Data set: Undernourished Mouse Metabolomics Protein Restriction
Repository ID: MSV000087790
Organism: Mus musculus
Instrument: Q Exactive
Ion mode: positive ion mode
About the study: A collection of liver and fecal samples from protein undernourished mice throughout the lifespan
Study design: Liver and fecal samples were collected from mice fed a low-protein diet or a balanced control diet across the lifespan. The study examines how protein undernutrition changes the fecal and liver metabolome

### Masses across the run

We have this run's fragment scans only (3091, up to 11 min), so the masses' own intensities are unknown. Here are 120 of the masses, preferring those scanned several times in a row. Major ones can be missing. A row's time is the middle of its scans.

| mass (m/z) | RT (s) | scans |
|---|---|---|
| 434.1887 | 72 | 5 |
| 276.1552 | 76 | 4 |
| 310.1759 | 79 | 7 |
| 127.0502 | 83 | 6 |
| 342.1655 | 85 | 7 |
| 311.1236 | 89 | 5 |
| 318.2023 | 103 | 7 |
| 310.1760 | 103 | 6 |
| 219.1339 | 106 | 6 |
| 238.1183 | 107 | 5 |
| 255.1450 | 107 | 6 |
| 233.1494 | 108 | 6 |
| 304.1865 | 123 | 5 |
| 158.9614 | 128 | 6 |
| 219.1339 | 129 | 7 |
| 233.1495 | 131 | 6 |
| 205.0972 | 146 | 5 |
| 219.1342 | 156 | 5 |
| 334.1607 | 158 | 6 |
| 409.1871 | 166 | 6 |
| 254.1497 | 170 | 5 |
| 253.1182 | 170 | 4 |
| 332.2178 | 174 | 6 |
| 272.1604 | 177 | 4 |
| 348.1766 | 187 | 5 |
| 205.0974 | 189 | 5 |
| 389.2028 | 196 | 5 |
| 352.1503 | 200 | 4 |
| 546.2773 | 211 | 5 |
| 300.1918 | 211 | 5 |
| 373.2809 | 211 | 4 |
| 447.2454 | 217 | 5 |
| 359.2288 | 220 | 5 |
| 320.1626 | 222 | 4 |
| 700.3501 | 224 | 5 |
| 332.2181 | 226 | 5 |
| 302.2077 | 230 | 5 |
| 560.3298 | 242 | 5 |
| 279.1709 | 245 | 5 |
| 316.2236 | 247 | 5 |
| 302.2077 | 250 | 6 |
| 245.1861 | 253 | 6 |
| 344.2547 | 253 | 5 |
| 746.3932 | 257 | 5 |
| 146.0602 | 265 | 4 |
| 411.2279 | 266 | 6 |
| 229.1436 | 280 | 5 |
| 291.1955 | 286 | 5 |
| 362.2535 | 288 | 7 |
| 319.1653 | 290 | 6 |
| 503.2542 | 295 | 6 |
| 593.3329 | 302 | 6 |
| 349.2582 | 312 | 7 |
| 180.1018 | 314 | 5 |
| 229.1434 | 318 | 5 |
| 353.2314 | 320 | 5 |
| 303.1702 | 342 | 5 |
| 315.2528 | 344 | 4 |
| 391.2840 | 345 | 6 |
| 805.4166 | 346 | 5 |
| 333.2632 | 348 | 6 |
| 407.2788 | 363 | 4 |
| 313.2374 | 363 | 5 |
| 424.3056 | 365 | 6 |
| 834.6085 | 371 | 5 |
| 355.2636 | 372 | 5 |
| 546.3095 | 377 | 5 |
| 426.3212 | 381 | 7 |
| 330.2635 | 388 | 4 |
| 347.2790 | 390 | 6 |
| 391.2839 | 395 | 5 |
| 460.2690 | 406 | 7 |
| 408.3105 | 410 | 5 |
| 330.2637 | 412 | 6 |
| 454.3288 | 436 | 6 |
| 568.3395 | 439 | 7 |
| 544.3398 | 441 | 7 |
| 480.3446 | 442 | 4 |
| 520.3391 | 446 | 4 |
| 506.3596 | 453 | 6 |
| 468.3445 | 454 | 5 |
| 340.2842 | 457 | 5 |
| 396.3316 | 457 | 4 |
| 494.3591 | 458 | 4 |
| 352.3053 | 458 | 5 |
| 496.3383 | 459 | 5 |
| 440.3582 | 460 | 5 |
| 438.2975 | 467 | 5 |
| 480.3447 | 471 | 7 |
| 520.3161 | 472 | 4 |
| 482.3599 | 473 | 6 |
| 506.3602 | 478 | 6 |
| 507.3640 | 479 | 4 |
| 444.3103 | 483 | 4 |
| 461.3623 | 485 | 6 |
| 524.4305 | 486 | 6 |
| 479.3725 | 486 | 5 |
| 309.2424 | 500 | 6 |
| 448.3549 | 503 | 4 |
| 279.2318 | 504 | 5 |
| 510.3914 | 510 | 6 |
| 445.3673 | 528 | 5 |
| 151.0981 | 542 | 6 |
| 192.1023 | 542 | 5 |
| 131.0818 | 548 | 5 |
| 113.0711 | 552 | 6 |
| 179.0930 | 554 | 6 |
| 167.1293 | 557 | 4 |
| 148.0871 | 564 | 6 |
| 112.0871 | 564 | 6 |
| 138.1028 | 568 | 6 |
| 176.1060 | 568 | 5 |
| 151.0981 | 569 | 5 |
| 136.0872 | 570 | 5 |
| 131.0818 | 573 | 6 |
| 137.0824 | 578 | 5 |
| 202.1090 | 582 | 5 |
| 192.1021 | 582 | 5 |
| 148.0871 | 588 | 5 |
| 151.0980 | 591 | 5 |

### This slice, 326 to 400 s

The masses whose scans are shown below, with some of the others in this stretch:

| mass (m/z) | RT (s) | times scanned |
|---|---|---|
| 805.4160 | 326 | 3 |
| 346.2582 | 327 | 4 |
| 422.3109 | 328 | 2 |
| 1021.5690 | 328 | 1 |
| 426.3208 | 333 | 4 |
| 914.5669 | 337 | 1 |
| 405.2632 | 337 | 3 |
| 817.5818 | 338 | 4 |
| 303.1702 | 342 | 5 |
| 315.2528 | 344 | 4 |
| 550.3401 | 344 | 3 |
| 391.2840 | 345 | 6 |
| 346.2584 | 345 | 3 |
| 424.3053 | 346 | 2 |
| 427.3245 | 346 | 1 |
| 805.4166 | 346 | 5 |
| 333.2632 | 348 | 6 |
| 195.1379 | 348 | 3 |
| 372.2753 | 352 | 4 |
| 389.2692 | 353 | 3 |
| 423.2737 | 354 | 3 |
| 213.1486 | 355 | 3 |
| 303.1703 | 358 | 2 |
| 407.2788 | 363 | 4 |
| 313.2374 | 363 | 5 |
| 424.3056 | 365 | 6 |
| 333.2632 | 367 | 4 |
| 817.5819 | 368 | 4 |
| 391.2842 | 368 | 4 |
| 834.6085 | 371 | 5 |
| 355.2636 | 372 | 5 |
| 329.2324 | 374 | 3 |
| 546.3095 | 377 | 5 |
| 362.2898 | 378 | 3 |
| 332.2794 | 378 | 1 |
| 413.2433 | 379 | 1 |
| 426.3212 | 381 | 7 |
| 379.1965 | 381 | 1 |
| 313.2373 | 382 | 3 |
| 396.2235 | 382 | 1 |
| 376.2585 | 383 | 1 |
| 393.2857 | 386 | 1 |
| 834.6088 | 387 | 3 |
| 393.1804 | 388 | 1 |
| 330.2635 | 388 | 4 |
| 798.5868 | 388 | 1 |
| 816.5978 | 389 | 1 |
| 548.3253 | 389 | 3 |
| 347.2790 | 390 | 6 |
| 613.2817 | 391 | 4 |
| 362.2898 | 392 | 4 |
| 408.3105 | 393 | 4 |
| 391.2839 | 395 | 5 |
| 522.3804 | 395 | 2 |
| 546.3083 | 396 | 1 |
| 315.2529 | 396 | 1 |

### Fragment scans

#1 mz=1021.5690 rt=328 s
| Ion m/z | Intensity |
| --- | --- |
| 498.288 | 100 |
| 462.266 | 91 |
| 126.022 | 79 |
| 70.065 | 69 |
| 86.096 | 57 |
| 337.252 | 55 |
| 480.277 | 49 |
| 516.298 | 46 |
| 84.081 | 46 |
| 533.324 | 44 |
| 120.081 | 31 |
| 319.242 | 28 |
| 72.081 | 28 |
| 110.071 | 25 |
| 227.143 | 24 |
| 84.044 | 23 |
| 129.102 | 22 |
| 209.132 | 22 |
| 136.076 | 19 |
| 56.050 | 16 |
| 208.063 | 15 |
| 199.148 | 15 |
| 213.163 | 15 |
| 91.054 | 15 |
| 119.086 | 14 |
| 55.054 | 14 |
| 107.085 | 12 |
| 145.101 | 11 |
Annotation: By mass alone: 145.101 C11H13+, 136.076 C8H10NO+, 129.102 C6H13N2O+, 120.081 C8H10N+, 119.086 C9H11+, 110.071 C5H8N3+, 107.085 C8H11+, 91.054 C7H7+, 86.096 C5H12N+, 84.081 C5H10N+, 84.044 C4H6NO+, 72.081 C4H10N+, 70.065 C4H8N+, 56.050 C3H6N+, 55.054 C4H7+.

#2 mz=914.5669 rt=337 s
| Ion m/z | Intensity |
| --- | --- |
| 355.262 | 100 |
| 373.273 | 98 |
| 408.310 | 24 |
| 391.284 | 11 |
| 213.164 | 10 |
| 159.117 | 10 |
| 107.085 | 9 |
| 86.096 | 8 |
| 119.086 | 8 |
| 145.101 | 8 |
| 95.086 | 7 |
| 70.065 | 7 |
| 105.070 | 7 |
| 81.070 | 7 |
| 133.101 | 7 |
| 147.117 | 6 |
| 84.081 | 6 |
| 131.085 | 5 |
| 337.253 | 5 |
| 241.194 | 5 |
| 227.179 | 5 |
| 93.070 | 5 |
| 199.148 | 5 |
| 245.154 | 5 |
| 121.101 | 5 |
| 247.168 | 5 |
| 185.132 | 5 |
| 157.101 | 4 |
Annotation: By mass alone: 159.117 C12H15+, 147.117 C11H15+, 145.101 C11H13+, 133.101 C10H13+, 131.085 C10H11+, 119.086 C9H11+, 107.085 C8H11+, 105.070 C8H9+, 95.086 C7H11+, 86.096 C5H12N+, 84.081 C5H10N+, 81.070 C6H9+, 70.065 C4H8N+.

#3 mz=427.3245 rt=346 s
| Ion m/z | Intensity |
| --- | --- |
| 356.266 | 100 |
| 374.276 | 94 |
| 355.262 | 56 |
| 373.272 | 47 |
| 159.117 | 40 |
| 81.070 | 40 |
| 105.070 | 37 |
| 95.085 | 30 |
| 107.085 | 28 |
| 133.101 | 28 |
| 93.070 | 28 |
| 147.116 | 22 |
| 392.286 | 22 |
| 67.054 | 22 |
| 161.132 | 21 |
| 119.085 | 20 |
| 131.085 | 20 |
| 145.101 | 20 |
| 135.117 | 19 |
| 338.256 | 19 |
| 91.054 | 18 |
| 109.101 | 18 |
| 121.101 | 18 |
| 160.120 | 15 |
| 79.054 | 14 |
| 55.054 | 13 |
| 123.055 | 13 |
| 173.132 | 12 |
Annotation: Composition C24H44NO5+; not identified further. What was isolated is the M+1 isotope of that ion.

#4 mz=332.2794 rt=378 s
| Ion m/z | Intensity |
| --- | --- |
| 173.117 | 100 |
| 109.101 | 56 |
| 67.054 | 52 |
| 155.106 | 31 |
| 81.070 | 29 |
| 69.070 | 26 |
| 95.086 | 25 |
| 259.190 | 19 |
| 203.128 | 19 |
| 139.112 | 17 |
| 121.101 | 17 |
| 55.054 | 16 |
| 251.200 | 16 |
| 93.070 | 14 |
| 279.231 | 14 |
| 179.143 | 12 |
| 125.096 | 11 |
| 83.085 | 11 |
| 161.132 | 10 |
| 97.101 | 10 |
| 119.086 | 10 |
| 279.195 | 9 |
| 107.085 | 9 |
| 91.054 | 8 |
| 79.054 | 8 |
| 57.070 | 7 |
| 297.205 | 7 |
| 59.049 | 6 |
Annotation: Ion C18H38NO4+, likely [M+NH4]+ of C18H34O4; structure open.
Peak formulas, by exact mass: 279.231: C18H31O2+; 259.190: C14H27O4+; 251.200: C16H27O2+; 203.128: C10H19O4+; 179.143: C12H19O+; 173.117: C9H17O3+; 161.132: C12H17+; 155.106: C9H15O2+; 139.112: C9H15O+; 125.096: C8H13O+; 121.101: C9H13+; 119.086: C9H11+; 109.101: C8H13+; 107.085: C8H11+; 97.101: C7H13+; 95.086: C7H11+; 93.070: C7H9+; 91.054: C7H7+; 83.085: C6H11+; 81.070: C6H9+; 79.054: C6H7+; 69.070: C5H9+; 67.054: C5H7+; 59.049: C3H7O+; 57.070: C4H9+; 55.054: C4H7+

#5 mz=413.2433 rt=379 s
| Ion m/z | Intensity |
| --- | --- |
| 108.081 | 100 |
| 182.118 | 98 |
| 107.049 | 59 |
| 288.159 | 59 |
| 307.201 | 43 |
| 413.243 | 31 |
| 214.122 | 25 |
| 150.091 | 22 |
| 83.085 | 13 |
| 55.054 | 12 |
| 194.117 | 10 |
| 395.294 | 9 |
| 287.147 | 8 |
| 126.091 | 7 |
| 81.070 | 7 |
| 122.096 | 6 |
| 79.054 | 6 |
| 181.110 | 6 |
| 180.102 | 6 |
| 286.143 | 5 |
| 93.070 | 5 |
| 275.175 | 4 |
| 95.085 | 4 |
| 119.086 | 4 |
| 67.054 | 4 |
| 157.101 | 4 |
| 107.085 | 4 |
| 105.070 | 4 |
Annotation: Ion C24H33N2O4+, likely [M+H]+ of C24H32N2O4; structure open.
Peak formulas, by exact mass: 413.243: C24H33N2O4+ (precursor); 307.201: C17H27N2O3+; 288.159: C17H22NO3+; 286.143: C17H20NO3+; 275.175: C16H23N2O2+; 214.122: C14H16NO+; 194.117: C11H16NO2+; 182.118: C10H16NO2+; 180.102: C10H14NO2+; 157.101: C12H13+; 150.091: C9H12NO+; 126.091: C7H12NO+; 122.096: C8H12N+; 119.086: C9H11+; 108.081: C7H10N+; 107.049: C7H7O+; 95.085: C7H11+; 93.070: C7H9+; 83.085: C6H11+; 81.070: C6H9+; 79.054: C6H7+; 67.054: C5H7+; 55.054: C4H7+

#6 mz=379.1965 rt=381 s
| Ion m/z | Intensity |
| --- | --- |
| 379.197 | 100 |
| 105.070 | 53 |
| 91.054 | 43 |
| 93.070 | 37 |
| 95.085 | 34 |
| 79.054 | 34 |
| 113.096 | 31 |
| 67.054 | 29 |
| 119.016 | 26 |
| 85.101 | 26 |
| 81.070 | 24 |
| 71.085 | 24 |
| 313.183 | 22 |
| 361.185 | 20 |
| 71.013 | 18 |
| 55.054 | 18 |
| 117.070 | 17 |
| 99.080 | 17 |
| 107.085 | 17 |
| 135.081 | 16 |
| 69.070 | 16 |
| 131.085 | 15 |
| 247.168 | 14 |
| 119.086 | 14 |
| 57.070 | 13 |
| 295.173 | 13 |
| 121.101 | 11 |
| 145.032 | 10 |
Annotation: Precursor loses H2O to 361.185. Candidate ion formulas, none certain: C17H31O9+ 0.89. The first would be C17H30O9 as [M+H]+. Assuming C17H31O9+: assigned product ions: 361.185 C17H29O8+, 247.168 C16H23O2+, 135.081 C9H11O+, 131.085 C10H11+, 121.101 C9H13+, 119.086 C9H11+, 117.070 C9H9+, 113.096 C7H13O+, 107.085 C8H11+, 105.070 C8H9+, 99.080 C6H11O+, 95.085 C7H11+, 93.070 C7H9+, 91.054 C7H7+, 85.101 C6H13+, 81.070 C6H9+, 79.054 C6H7+, 71.085 C5H11+, 71.013 C3H3O2+, 69.070 C5H9+, 67.054 C5H7+, 57.070 C4H9+, 55.054 C4H7+.

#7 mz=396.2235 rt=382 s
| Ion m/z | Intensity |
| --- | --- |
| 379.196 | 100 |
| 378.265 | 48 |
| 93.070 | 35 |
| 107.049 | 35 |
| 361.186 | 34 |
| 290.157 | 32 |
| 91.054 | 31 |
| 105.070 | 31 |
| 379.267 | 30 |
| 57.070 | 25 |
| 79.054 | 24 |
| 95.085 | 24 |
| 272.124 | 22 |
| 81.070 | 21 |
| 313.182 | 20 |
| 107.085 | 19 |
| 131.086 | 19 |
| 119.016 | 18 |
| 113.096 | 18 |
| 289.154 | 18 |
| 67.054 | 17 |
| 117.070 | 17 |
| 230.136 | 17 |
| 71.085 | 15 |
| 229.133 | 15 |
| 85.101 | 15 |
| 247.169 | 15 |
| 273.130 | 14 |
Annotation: Precursor loses NH3 to 379.196, H2O + NH3 to 361.186. By mass alone: 131.086 C10H11+, 117.070 C9H9+, 107.085 C8H11+, 107.049 C7H7O+, 105.070 C8H9+, 95.085 C7H11+, 93.070 C7H9+, 91.054 C7H7+, 85.101 C6H13+, 81.070 C6H9+, 79.054 C6H7+, 71.085 C5H11+, 67.054 C5H7+, 57.070 C4H9+.

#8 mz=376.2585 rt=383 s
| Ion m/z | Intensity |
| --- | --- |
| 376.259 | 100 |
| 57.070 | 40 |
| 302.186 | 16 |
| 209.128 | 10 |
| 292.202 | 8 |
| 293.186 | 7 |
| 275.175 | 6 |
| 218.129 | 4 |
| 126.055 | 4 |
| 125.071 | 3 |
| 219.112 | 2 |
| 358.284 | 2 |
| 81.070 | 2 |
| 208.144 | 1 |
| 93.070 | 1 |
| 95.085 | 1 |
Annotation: Likely CC(C)(C)C(=O)Nc1cc(NC(=O)C(C)(C)C)cc(NC(=O)C(C)(C)C)c1 (C21H33N3O3, [M+H]+). Class: Benzene and substituted derivatives.
Chance of each structure for C21H33N3O3 [M+H]+: CC(C)(C)C(=O)Nc1cc(NC(=O)C(C)(C)C)cc(NC(=O)C(C)(C)C)c1, p=0.74; other, p=0.26
Peak formulas, by exact mass: 376.259: C21H34N3O3+ (precursor); 302.186: C17H24N3O2+; 293.186: C16H25N2O3+; 292.202: C16H26N3O2+; 275.175: C16H23N2O2+; 219.112: C12H15N2O2+; 218.129: C12H16N3O+; 209.128: C11H17N2O2+; 126.055: C6H8NO2+; 125.071: C6H9N2O+; 81.070: C6H9+; 57.070: C4H9+

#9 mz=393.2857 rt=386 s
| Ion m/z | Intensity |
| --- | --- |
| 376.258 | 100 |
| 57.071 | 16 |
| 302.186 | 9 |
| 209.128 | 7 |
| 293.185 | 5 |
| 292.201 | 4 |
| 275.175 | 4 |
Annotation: Appears at about the same time as scan 8, and together they fit one molecule, C21H33N3O3, as [M+H]+ there and [M+NH4]+ here. [M+NH4]+ of C21H33N3O3; best candidate, uncertain: CC(C)(C)C(=O)Nc1cc(NC(=O)C(C)(C)C)cc(NC(=O)C(C)(C)C)c1. Class: Benzene and substituted derivatives.
Chance of each structure for C21H33N3O3 [M+NH4]+: CC(C)(C)C(=O)Nc1cc(NC(=O)C(C)(C)C)cc(NC(=O)C(C)(C)C)c1, p=0.60; other, p=0.40
Peak formulas, by exact mass: 376.258: C21H34N3O3+; 293.185: C16H25N2O3+; 292.201: C16H26N3O2+; 209.128: C11H17N2O2+

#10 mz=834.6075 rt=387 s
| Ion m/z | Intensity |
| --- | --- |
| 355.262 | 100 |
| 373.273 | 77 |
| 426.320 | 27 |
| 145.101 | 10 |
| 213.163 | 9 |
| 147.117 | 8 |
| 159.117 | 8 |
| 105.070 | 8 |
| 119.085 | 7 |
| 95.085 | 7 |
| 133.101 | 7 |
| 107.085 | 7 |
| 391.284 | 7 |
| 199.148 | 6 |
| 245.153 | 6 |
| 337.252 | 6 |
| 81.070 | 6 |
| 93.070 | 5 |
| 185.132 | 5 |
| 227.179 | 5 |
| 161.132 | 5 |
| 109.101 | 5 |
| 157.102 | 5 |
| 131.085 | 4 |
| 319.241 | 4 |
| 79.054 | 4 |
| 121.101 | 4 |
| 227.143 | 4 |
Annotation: [2M+NH4]+ of C24H40O5; best candidate, uncertain: cholic acid, CC(CCC(=O)O)C1CCC2C3C(O)CC4CC(O)CCC4(C)C3CC(O)C12C. Another ion of the same compound would help confirm this.
Peak formulas, by exact mass: 426.320: C24H44NO5+; 391.284: C24H39O4+; 373.273: C24H37O3+; 355.262: C24H35O2+; 337.252: C24H33O+; 319.241: C24H31+; 245.153: C16H21O2+; 227.179: C17H23+; 213.163: C16H21+; 199.148: C15H19+; 185.132: C14H17+; 161.132: C12H17+; 159.117: C12H15+; 157.102: C12H13+; 147.117: C11H15+; 145.101: C11H13+; 133.101: C10H13+; 131.085: C10H11+; 119.085: C9H11+; 109.101: C8H13+; 107.085: C8H11+; 105.070: C8H9+; 95.085: C7H11+; 93.070: C7H9+; 81.070: C6H9+; 79.054: C6H7+

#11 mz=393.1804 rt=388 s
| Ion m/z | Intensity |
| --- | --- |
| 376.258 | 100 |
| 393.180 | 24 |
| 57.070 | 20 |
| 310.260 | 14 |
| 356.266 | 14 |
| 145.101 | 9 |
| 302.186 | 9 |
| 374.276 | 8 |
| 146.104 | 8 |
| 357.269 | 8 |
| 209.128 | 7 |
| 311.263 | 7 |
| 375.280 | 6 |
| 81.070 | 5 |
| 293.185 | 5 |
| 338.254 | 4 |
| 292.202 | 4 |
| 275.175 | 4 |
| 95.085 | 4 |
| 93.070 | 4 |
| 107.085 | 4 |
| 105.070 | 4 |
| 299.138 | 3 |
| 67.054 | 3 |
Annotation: By mass alone: 145.101 C11H13+, 81.070 C6H9+, 57.070 C4H9+.

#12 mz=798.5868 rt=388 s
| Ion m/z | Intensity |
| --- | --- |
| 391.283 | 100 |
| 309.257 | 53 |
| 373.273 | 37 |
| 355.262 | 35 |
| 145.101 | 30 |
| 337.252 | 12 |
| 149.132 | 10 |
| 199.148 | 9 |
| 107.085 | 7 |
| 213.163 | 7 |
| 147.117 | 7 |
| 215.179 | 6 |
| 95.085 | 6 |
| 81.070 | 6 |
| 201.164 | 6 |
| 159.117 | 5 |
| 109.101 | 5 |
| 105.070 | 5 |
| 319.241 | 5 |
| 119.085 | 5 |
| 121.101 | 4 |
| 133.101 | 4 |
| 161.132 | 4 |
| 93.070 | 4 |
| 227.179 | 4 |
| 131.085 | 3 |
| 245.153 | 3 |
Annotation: [2M+NH4]+ of C24H38O4; probably 12-Ketolithocholic acid, CC(CCC(=O)O)C1CCC2C3CCC4CC(O)CCC4(C)C3CC(=O)C12C or a near isomer. Class: Steroids and steroid derivatives. Another ion of the same compound would help confirm this.
Peak formulas, by exact mass: 391.283: C24H39O4+; 373.273: C24H37O3+; 355.262: C24H35O2+; 337.252: C24H33O+; 319.241: C24H31+; 309.257: C23H33+; 215.179: C16H23+; 213.163: C16H21+; 201.164: C15H21+; 199.148: C15H19+; 161.132: C12H17+; 159.117: C12H15+; 149.132: C11H17+; 147.117: C11H15+; 145.101: C11H13+; 133.101: C10H13+; 121.101: C9H13+; 119.085: C9H11+; 109.101: C8H13+; 107.085: C8H11+; 105.070: C8H9+; 95.085: C7H11+; 81.070: C6H9+

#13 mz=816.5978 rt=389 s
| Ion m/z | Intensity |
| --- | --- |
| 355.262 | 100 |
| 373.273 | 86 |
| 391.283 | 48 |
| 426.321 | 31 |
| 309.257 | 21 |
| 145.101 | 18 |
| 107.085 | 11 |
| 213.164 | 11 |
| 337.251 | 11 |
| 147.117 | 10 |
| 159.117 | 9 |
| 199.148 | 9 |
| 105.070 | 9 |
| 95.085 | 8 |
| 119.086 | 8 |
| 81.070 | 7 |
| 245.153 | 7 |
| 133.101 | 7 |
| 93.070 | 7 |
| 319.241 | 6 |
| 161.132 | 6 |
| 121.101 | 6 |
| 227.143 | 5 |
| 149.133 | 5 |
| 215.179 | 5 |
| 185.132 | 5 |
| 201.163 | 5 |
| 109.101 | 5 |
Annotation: Tentative composition C48H82NO9+. Another ion of the same compound would help confirm this.
Peak formulas, by exact mass: 426.321: C24H44NO5+; 391.283: C24H39O4+; 373.273: C24H37O3+; 355.262: C24H35O2+; 337.251: C24H33O+; 319.241: C24H31+; 309.257: C23H33+; 245.153: C16H21O2+; 227.143: C16H19O+; 215.179: C16H23+; 213.164: C16H21+; 201.163: C15H21+; 199.148: C15H19+; 185.132: C14H17+; 161.132: C12H17+; 159.117: C12H15+; 149.133: C11H17+; 147.117: C11H15+; 145.101: C11H13+; 133.101: C10H13+; 121.101: C9H13+; 119.086: C9H11+; 109.101: C8H13+; 107.085: C8H11+; 105.070: C8H9+; 95.085: C7H11+; 93.070: C7H9+; 81.070: C6H9+

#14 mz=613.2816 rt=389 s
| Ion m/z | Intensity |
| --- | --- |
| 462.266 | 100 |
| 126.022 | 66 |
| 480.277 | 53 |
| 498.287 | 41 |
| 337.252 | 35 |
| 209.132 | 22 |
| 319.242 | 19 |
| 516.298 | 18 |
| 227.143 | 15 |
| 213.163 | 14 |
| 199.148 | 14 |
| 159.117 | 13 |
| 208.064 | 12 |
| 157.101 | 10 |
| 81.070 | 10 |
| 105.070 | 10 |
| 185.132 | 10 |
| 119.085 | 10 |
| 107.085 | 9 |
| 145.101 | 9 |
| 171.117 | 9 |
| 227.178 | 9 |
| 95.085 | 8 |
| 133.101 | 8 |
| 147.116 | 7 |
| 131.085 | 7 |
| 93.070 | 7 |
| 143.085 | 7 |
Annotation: Composition C26H49N2O10S2+; not identified further.
Peak formulas, by exact mass: 516.298: C26H46NO7S+; 227.178: C17H23+; 227.143: C16H19O+; 213.163: C16H21+; 208.064: C7H14NO4S+; 199.148: C15H19+; 185.132: C14H17+; 171.117: C13H15+; 159.117: C12H15+; 157.101: C12H13+; 147.116: C11H15+; 145.101: C11H13+; 143.085: C11H11+; 133.101: C10H13+; 131.085: C10H11+; 126.022: C2H8NO3S+; 119.085: C9H11+; 107.085: C8H11+; 105.070: C8H9+; 95.085: C7H11+; 93.070: C7H9+; 81.070: C6H9+

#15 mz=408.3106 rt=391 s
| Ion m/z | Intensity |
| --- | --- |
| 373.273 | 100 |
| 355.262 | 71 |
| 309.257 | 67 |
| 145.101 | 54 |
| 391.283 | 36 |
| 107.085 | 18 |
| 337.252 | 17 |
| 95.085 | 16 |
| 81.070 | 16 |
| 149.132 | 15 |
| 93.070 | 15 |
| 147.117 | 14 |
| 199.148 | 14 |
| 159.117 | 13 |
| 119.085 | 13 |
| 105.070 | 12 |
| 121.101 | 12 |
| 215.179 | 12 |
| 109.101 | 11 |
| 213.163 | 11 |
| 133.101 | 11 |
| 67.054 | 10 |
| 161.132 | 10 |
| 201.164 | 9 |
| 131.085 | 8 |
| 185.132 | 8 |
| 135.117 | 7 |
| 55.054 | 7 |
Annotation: Comes out with scan 12, and the two masses fit one molecule, C24H38O4, as [2M+NH4]+ there and [M+NH4]+ here. [M+NH4]+ of 12-Ketolithocholic acid (C24H38O4); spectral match. CC(CCC(=O)O)C1CCC2C3CCC4CC(O)CCC4(C)C3CC(=O)C12C Isomers are not excluded.
Peak formulas, by exact mass: 391.283: C24H39O4+; 373.273: C24H37O3+; 355.262: C24H35O2+; 337.252: C24H33O+; 309.257: C23H33+; 215.179: C16H23+; 213.163: C16H21+; 201.164: C15H21+; 199.148: C15H19+; 185.132: C14H17+; 161.132: C12H17+; 159.117: C12H15+; 149.132: C11H17+; 147.117: C11H15+; 145.101: C11H13+; 135.117: C10H15+; 133.101: C10H13+; 131.085: C10H11+; 121.101: C9H13+; 119.085: C9H11+; 109.101: C8H13+; 107.085: C8H11+; 105.070: C8H9+; 95.085: C7H11+; 93.070: C7H9+; 81.070: C6H9+; 67.054: C5H7+; 55.054: C4H7+

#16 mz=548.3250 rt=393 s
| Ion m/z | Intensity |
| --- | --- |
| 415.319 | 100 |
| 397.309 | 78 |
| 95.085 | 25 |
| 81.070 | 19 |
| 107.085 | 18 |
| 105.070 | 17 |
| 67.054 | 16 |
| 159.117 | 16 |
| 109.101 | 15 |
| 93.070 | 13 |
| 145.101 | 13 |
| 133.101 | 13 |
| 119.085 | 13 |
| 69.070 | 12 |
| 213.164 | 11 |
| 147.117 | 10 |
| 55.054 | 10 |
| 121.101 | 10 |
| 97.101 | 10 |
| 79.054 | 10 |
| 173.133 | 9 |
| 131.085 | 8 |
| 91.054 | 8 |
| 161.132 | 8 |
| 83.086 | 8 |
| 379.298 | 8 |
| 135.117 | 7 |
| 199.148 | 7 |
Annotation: Ion C27H50NO8S+, likely [M+NH4]+ of C27H46O8S; structure open.
Peak formulas, by exact mass: 213.164: C16H21+; 199.148: C15H19+; 173.133: C13H17+; 161.132: C12H17+; 159.117: C12H15+; 147.117: C11H15+; 145.101: C11H13+; 135.117: C10H15+; 133.101: C10H13+; 131.085: C10H11+; 121.101: C9H13+; 119.085: C9H11+; 109.101: C8H13+; 107.085: C8H11+; 105.070: C8H9+; 97.101: C7H13+; 95.085: C7H11+; 93.070: C7H9+; 91.054: C7H7+; 83.086: C6H11+; 81.070: C6H9+; 79.054: C6H7+; 69.070: C5H9+; 67.054: C5H7+; 55.054: C4H7+

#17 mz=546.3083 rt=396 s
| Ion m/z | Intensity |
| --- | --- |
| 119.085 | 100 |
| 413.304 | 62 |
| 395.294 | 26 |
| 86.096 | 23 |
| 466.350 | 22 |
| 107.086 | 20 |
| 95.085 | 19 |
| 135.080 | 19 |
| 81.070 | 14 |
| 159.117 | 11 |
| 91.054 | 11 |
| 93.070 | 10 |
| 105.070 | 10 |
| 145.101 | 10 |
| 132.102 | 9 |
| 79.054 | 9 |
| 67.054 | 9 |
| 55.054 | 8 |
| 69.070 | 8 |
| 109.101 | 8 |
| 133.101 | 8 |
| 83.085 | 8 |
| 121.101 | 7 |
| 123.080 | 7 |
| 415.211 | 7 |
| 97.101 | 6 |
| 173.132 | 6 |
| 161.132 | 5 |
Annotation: Composition C27H48NO8S+; not identified further. Class: Steroids and steroid derivatives. This scan alone may not settle the call.
Peak formulas, by exact mass: 173.132: C13H17+; 161.132: C12H17+; 159.117: C12H15+; 145.101: C11H13+; 135.080: C9H11O+; 133.101: C10H13+; 123.080: C8H11O+; 121.101: C9H13+; 119.085: C9H11+; 109.101: C8H13+; 107.086: C8H11+; 105.070: C8H9+; 97.101: C7H13+; 95.085: C7H11+; 93.070: C7H9+; 91.054: C7H7+; 83.085: C6H11+; 81.070: C6H9+; 79.054: C6H7+; 69.070: C5H9+; 67.054: C5H7+; 55.054: C4H7+

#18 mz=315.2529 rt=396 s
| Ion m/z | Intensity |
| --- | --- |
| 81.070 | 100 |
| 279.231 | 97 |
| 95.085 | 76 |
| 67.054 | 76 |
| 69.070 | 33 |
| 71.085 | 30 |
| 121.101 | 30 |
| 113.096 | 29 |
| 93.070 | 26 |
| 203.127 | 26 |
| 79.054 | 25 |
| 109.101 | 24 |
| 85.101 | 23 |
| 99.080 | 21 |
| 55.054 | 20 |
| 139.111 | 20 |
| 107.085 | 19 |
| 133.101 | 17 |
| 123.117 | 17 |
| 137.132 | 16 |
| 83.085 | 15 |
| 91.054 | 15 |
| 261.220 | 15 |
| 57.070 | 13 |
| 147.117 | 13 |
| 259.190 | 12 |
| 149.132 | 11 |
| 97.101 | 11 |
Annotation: Ion C18H35O4+, likely [M+H]+ of C18H34O4; structure open.
Peak formulas, by exact mass: 279.231: C18H31O2+; 261.220: C18H29O+; 259.190: C14H27O4+; 203.127: C10H19O4+; 149.132: C11H17+; 147.117: C11H15+; 139.111: C9H15O+; 137.132: C10H17+; 133.101: C10H13+; 123.117: C9H15+; 121.101: C9H13+; 113.096: C7H13O+; 109.101: C8H13+; 107.085: C8H11+; 99.080: C6H11O+; 97.101: C7H13+; 95.085: C7H11+; 93.070: C7H9+; 91.054: C7H7+; 85.101: C6H13+; 83.085: C6H11+; 81.070: C6H9+; 79.054: C6H7+; 71.085: C5H11+; 69.070: C5H9+; 67.054: C5H7+; 57.070: C4H9+; 55.054: C4H7+

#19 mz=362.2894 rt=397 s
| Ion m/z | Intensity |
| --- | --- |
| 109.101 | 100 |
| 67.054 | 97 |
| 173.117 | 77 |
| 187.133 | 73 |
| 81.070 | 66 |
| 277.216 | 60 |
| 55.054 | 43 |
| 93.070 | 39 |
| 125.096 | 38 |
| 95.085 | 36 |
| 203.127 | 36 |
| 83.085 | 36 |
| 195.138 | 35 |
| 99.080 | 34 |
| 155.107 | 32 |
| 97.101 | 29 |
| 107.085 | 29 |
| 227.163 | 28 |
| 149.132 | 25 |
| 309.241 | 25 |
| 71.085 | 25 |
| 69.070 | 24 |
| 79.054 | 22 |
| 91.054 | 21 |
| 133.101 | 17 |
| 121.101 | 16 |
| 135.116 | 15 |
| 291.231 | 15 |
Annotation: Ion C19H40NO5+, likely [M+NH4]+ of C19H36O5; structure open.
Peak formulas, by exact mass: 309.241: C19H33O3+; 291.231: C19H31O2+; 277.216: C18H29O2+; 203.127: C10H19O4+; 195.138: C12H19O2+; 187.133: C10H19O3+; 173.117: C9H17O3+; 155.107: C9H15O2+; 149.132: C11H17+; 135.116: C10H15+; 133.101: C10H13+; 125.096: C8H13O+; 121.101: C9H13+; 109.101: C8H13+; 107.085: C8H11+; 99.080: C6H11O+; 97.101: C7H13+; 95.085: C7H11+; 93.070: C7H9+; 91.054: C7H7+; 83.085: C6H11+; 81.070: C6H9+; 79.054: C6H7+; 71.085: C5H11+; 69.070: C5H9+; 67.054: C5H7+; 55.054: C4H7+

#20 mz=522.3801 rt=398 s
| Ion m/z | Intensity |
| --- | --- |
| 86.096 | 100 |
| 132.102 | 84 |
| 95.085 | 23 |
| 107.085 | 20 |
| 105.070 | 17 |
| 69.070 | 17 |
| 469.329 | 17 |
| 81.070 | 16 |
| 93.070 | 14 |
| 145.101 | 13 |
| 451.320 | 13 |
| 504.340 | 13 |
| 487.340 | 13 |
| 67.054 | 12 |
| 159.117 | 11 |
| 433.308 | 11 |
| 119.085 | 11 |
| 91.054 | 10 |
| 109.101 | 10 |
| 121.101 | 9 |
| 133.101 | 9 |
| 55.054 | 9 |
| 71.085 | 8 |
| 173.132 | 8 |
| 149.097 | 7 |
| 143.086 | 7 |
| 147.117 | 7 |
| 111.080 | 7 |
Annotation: Tentative composition C30H52NO6+. This scan alone may not settle the call.
Peak formulas, by exact mass: 487.340: C30H47O5+; 469.329: C30H45O4+; 451.320: C30H43O3+; 433.308: C30H41O2+; 173.132: C13H17+; 159.117: C12H15+; 149.097: C10H13O+; 147.117: C11H15+; 145.101: C11H13+; 143.086: C11H11+; 133.101: C10H13+; 121.101: C9H13+; 119.085: C9H11+; 111.080: C7H11O+; 109.101: C8H13+; 107.085: C8H11+; 105.070: C8H9+; 95.085: C7H11+; 93.070: C7H9+; 91.054: C7H7+; 81.070: C6H9+; 71.085: C5H11+; 69.070: C5H9+; 67.054: C5H7+; 55.054: C4H7+

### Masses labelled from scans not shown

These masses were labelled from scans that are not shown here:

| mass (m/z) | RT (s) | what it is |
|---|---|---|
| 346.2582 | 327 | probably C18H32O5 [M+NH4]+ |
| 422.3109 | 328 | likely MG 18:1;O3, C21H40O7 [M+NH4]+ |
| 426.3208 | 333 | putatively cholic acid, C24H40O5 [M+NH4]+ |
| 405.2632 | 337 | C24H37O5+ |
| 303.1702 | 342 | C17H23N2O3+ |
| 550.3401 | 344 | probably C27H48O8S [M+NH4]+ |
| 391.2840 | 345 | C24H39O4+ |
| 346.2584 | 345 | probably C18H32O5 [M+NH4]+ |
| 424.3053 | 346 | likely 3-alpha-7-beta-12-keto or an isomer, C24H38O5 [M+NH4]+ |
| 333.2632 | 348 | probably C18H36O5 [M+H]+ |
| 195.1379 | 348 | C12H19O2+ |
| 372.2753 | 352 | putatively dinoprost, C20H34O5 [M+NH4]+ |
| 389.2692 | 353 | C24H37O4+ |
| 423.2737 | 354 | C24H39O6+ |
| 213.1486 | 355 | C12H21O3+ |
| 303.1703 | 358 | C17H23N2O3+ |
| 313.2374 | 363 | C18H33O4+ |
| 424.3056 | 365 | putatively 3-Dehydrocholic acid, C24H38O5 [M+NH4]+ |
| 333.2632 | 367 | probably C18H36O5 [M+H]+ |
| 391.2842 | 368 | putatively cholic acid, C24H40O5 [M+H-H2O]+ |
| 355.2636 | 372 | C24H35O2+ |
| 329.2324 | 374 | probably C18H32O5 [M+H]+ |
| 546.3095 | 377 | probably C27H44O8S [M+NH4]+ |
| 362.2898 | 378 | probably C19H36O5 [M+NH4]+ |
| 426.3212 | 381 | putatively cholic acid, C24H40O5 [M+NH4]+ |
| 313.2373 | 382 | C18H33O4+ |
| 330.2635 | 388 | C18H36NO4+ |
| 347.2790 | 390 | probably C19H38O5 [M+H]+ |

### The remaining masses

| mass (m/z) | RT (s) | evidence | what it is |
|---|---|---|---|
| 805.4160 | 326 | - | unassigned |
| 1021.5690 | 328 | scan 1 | unassigned |
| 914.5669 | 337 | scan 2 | unassigned |
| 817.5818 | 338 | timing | probably [2M+H]+ of the molecule that gives 426.3208 (putatively cholic acid) |
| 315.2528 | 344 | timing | probably [M+H-H2O]+ of the molecule that gives 333.2632 (C18H36O5) |
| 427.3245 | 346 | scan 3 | perhaps an isotope peak of C24H44NO5+ |
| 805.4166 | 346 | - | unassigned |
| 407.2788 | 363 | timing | probably [M+H]+ of the molecule that gives 424.3056 (putatively 3-Dehydrocholic acid) |
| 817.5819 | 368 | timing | probably [2M+H]+ of the molecule that gives 391.2842 (putatively cholic acid) |
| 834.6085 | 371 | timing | probably [2M+NH4]+ of the molecule that gives 391.2842 (putatively cholic acid) |
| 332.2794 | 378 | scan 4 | probably C18H34O4 [M+NH4]+ |
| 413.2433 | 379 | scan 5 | probably C24H32N2O4 [M+H]+ |
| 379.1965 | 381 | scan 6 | unassigned |
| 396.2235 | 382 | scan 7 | unassigned |
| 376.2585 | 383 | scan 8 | likely CC(C)(C)C(=O)Nc1cc(NC(=O)C(C)(C)C)cc(NC(=O)C(C)(C)C)c1, C21H33N3O3 [M+H]+, usually a lab contaminant |
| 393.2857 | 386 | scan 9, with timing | probably [M+NH4]+ of the molecule that gives 376.2585 (C21H33N3O3), usually a lab contaminant |
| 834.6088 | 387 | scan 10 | tentatively cholic acid, C24H40O5 [2M+NH4]+ |
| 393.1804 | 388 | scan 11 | unassigned |
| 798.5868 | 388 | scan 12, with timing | probably [2M+NH4]+ of the molecule that gives 408.3105 (putatively 12-Ketolithocholic acid) |
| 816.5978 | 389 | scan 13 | tentatively C48H82NO9+ |
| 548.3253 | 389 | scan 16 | probably C27H46O8S [M+NH4]+ |
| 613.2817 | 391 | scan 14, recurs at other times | C26H49N2O10S2+ (perhaps background, or a peak's tail) |
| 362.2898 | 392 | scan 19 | probably C19H36O5 [M+NH4]+ |
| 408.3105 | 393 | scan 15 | putatively 12-Ketolithocholic acid, C24H38O4 [M+NH4]+ |
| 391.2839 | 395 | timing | probably [M+H]+ of the molecule that gives 408.3105 (putatively 12-Ketolithocholic acid) |
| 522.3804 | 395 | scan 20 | tentatively C30H52NO6+ |
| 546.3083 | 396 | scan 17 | probably C27H48NO8S+ |
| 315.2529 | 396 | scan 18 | probably C18H34O4 [M+H]+ |

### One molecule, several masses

- At 333 s, 2 masses probably come from one molecule, putatively cholic acid (C24H40O5): 426.3208 [M+NH4]+ and 817.5818 [2M+H]+.
- At 348 s, 2 masses probably come from one molecule, C18H36O5: 333.2632 [M+H]+ and 315.2528 [M+H-H2O]+.
- At 365 s, 2 masses probably come from one molecule, putatively 3-Dehydrocholic acid (C24H38O5): 424.3056 [M+NH4]+ and 407.2788 [M+H]+.
- At 368 s, 3 masses probably come from one molecule, putatively cholic acid (C24H40O5): 391.2842 [M+H-H2O]+, 817.5819 [2M+H]+ and 834.6085 [2M+NH4]+.
- At 383 s, 2 masses probably come from one molecule, likely CC(C)(C)C(=O)Nc1cc(NC(=O)C(C)(C)C)cc(NC(=O)C(C)(C)C)c1 (C21H33N3O3), usually a lab contaminant: 376.2585 [M+H]+ and 393.2857 [M+NH4]+.
- At 393 s, 3 masses probably come from one molecule, putatively 12-Ketolithocholic acid (C24H38O4): 408.3105 [M+NH4]+, 391.2839 [M+H]+ and 798.5868 [2M+NH4]+.